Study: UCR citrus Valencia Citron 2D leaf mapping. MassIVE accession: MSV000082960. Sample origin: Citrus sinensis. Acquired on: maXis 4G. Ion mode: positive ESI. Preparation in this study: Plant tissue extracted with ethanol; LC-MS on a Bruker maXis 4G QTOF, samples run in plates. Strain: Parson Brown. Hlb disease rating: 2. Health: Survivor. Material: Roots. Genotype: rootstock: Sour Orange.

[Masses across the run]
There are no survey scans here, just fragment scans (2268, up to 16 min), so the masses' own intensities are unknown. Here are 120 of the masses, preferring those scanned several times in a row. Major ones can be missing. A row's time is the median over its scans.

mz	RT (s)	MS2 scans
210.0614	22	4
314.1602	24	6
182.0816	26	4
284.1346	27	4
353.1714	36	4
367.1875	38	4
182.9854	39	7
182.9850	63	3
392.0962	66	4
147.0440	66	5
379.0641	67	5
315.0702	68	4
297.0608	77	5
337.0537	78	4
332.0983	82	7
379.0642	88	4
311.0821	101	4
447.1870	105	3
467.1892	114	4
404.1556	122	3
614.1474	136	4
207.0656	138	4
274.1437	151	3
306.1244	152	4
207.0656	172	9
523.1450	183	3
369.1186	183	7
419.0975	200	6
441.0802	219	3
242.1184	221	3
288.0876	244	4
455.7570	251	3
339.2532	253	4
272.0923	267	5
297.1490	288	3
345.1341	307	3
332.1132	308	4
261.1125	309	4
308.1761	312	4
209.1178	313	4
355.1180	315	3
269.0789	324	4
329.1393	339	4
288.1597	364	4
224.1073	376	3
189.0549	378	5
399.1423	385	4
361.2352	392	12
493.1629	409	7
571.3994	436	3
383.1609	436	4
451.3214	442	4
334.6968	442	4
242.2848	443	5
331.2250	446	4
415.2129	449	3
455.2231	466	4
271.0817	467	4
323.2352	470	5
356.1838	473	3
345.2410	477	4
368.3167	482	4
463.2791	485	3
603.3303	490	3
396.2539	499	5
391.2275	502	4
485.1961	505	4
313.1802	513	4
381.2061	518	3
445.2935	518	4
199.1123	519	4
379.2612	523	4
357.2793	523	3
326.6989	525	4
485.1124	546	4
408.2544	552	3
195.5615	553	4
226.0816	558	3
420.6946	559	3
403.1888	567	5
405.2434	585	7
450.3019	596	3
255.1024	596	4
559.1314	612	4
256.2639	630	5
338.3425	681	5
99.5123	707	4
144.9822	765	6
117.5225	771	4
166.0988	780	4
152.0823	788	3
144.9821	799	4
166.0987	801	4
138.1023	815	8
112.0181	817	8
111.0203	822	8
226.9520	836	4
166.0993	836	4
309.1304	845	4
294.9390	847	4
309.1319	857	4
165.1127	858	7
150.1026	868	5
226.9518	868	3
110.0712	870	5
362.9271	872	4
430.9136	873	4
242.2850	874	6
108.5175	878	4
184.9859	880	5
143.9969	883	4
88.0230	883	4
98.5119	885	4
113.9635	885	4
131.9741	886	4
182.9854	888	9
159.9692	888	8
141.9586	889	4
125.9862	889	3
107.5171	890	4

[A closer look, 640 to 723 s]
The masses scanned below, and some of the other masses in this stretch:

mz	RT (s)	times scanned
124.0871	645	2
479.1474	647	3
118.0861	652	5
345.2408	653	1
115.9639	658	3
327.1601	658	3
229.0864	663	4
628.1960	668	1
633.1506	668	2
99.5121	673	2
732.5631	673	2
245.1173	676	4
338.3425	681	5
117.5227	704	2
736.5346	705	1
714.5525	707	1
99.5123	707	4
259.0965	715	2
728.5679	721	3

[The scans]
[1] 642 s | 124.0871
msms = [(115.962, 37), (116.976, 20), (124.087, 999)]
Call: Tentative composition C6H10N3+.

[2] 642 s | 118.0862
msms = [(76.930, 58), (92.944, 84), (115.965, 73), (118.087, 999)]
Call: Tentative composition C5H12NO2+.

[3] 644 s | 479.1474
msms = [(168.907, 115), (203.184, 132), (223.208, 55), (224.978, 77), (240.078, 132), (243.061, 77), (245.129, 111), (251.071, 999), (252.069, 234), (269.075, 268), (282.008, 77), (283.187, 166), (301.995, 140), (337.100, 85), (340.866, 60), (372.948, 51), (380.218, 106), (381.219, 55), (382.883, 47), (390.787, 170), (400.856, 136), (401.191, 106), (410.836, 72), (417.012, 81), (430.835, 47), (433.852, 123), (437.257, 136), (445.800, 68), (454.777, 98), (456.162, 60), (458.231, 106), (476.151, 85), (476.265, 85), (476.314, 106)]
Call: Tentative composition C28H24NaO6+. This ion alone may not settle the call. Some main peaks are unassigned, so the spectrum may be mixed.

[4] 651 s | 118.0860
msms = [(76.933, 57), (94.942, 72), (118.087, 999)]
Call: Tentative composition C5H12NO2+.

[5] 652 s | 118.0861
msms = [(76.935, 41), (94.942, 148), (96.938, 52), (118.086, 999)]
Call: The ion is C5H12NO2+. A better scan would help confirm this.

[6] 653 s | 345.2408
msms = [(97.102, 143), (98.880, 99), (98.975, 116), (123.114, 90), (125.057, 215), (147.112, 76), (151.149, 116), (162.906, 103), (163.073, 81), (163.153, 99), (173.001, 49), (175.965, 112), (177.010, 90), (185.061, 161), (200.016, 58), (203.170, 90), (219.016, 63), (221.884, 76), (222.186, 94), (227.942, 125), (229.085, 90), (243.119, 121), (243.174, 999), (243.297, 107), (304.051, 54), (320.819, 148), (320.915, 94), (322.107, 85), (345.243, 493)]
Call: Tentative composition C20H34NaO3+.

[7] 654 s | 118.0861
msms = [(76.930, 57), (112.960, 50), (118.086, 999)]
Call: Tentative composition C5H12NO2+. A better scan would help confirm this.

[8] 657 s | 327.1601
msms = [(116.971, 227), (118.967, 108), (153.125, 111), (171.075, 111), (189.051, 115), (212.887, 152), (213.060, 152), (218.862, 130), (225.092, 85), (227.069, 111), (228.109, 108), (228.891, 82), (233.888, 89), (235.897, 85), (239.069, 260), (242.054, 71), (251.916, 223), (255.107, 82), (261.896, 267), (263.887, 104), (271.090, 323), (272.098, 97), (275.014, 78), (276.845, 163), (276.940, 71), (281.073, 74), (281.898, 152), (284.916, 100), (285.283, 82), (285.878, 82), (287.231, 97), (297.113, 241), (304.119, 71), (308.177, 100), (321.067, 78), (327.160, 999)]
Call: Tentative composition C20H23O4+. A better scan would help confirm this. Some main peaks are unassigned, so the spectrum may be mixed.

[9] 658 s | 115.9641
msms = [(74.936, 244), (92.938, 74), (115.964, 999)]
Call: Likely inorganic or metal-containing ion. A better scan would help confirm this. Estimated probability 0.78.

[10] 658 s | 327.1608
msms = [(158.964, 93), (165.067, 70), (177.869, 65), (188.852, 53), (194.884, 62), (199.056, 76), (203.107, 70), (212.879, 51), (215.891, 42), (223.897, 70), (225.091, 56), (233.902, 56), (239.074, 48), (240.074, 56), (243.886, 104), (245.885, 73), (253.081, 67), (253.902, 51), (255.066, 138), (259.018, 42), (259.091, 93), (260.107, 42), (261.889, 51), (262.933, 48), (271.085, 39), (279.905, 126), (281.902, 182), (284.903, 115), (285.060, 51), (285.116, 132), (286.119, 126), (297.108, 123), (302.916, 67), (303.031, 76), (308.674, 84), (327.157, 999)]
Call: Tentative composition C20H23O4+. A better scan would help confirm this.

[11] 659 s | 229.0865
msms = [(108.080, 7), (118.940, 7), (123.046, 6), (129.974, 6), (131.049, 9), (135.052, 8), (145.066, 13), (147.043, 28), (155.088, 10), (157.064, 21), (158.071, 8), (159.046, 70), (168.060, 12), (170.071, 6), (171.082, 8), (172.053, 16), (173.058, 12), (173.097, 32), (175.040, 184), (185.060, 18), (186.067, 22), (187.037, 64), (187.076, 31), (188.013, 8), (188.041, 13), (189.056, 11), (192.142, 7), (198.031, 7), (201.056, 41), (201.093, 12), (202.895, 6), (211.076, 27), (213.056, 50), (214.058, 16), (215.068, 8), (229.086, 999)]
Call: The ion is C14H13O3+. A better scan would help confirm this.

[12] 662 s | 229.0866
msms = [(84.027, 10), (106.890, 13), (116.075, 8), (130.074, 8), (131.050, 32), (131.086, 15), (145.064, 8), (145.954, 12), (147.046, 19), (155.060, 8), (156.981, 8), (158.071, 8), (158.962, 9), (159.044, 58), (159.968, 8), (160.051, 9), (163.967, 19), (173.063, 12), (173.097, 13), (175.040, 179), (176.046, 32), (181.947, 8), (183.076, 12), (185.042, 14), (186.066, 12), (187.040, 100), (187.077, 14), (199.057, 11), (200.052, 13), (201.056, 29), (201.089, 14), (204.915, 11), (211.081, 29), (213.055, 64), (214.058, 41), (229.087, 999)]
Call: The ion is C14H13O3+. A better scan would help confirm this.

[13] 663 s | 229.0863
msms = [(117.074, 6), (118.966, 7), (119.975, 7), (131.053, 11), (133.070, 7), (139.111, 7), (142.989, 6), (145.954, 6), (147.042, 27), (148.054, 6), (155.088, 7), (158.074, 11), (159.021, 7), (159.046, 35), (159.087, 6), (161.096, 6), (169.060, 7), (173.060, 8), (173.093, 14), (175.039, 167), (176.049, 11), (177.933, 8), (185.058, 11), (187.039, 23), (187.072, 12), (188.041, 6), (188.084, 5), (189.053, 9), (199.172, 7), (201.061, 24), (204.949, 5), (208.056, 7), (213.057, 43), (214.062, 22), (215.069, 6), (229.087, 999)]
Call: Ion C14H13O3+, likely [M+H]+ of C14H12O3; structure open. Estimated probability 0.80. Likely class: Coumarins and derivatives. A better scan would help confirm this.
Structure candidates for C14H12O3 [M+H]+, most likely first: 8% Seselin, CC1(C)C=Cc2c(ccc3ccc(=O)oc23)O1; 7% angenomalin, C=C(C)C1Cc2c(ccc3ccc(=O)oc23)O1; 85% none of these
Assigned peaks: 173.060: C11H9O2+; 175.039: C10H7O3+; 187.039: C11H7O3+; 214.062: C13H10O3+•; 229.087: C14H13O3+ precursor

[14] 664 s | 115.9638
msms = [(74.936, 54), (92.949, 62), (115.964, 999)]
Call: Likely inorganic or metal-containing ion. A better scan would help confirm this. Estimated probability 0.78.

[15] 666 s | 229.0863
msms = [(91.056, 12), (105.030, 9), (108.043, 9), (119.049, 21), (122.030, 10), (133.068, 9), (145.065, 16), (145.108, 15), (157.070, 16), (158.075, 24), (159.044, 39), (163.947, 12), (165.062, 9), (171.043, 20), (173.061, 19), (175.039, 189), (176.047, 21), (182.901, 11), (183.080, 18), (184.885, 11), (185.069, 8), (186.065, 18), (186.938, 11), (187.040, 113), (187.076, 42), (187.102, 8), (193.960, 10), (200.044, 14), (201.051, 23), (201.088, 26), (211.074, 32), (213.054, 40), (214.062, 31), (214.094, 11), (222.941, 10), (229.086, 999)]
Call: Ion C14H13O3+, likely [M+H]+ of C14H12O3; structure open. Estimated probability 0.80. Likely class: Coumarins and derivatives. A better scan would help confirm this.
Structure candidates for C14H12O3 [M+H]+, most likely first: 8% Seselin, CC1(C)C=Cc2c(ccc3ccc(=O)oc23)O1; 7% angenomalin, C=C(C)C1Cc2c(ccc3ccc(=O)oc23)O1; 85% none of these
Assigned peaks: 119.049: C8H7O+; 145.065: C10H9O+; 159.044: C10H7O2+; 175.039: C10H7O3+; 176.047: C10H8O3+•; 183.080: C13H11O+; 187.076: C12H11O2+; 213.054: C13H9O3+; 214.062: C13H10O3+•; 229.086: C14H13O3+ precursor

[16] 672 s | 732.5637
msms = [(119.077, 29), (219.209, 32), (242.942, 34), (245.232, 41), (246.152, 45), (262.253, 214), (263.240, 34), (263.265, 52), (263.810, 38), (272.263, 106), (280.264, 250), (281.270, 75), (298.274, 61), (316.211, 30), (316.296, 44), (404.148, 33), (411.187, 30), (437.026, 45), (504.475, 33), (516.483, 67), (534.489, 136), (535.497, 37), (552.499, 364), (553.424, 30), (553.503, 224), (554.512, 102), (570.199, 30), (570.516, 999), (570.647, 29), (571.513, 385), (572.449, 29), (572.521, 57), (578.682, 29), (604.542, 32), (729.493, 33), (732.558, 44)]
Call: The ion is C40H78NO10+. A better scan would help confirm this.

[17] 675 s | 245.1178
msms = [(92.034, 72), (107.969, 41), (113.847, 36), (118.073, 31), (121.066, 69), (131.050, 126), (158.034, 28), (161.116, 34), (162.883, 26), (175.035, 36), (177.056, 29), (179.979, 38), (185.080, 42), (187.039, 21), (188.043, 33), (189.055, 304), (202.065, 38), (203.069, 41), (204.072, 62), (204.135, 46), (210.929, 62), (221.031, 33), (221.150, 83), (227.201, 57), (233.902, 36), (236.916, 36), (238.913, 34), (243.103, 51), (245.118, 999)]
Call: Tentatively Osthole, COc1ccc2ccc(=O)oc2c1CC=C(C)C or a related isomer (C15H16O3, [M+H]+).

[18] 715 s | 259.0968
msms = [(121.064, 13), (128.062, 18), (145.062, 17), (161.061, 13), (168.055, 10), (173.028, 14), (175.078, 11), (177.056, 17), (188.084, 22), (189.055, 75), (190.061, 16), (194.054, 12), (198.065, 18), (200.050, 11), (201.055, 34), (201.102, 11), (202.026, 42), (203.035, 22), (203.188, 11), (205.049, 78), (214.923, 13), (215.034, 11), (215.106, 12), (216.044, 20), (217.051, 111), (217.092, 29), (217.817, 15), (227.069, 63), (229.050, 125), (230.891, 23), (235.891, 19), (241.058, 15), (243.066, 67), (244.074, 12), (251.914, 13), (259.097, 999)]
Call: The ion is C15H15O4+. Estimated probability 1.00.
Assigned peaks: 121.064: C8H9O+; 128.062: C10H8+•; 188.084: C12H12O2+•; 189.055: C11H9O3+; 201.055: C12H9O3+; 202.026: C11H6O4+•; 205.049: C11H9O4+; 215.034: C12H7O4+; 215.106: C14H15O2+; 229.050: C13H9O4+; 243.066: C14H11O4+; 259.097: C15H15O4+ precursor

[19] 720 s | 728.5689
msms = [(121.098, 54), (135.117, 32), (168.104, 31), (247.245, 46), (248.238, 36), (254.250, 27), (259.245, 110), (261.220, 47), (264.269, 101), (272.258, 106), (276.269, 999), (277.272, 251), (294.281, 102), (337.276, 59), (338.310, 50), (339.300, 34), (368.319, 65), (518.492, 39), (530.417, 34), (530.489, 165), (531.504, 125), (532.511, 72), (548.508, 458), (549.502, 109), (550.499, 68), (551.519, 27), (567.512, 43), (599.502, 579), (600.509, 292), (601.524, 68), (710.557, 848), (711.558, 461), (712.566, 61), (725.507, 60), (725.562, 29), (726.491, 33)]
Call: Lipid HexCer 35:2;O3 (C41H77NO9, [M+H]+); chains and positions are not fixed. Estimated probability 0.94.
Assigned peaks: 264.269: C18H34N+; 272.258: C16H34NO2+; 276.269: C19H34N+; 549.502: C39H65O+; 550.499: C38H64NO+; 567.512: C39H67O2+; 599.502: C39H67O4+; 600.509: C39H68O4+•; 710.557: C41H76NO8+

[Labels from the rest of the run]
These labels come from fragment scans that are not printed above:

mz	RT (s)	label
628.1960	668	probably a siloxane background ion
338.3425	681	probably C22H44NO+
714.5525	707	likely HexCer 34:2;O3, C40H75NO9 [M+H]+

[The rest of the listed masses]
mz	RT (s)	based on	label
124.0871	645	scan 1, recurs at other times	tentatively C6H10N3+ (perhaps background, or a peak's tail)
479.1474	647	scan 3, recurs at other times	tentatively C28H24NaO6+ (the spectrum may be mixed) (perhaps background, or a peak's tail)
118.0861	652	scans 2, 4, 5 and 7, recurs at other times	tentatively C5H12NO2+ (perhaps background, or a peak's tail)
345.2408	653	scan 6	tentatively C20H34NaO3+
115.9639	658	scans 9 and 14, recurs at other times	probably an inorganic or metal-containing ion (perhaps background, or a peak's tail)
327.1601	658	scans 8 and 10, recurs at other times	tentatively C20H23O4+ (the spectrum may be mixed) (perhaps background, or a peak's tail)
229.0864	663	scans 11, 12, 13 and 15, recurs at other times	probably C14H12O3 [M+H]+ (perhaps background, or a peak's tail)
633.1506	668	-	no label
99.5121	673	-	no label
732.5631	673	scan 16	probably C40H78NO10+
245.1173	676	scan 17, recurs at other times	tentatively Osthole or an isomer, C15H16O3 [M+H]+ (perhaps background, or a peak's tail)
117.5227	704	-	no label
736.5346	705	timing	probably [M+Na]+ of the molecule that gives 714.5525 (likely HexCer 34:2;O3)
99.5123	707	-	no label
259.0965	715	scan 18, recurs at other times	C15H15O4+ (perhaps background, or a peak's tail)
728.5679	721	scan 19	HexCer 35:2;O3, C41H77NO9 [M+H]+

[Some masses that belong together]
- At 707 s, 2 masses probably come from one molecule, likely HexCer 34:2;O3 (C40H75NO9): 714.5525 [M+H]+ and 736.5346 [M+Na]+.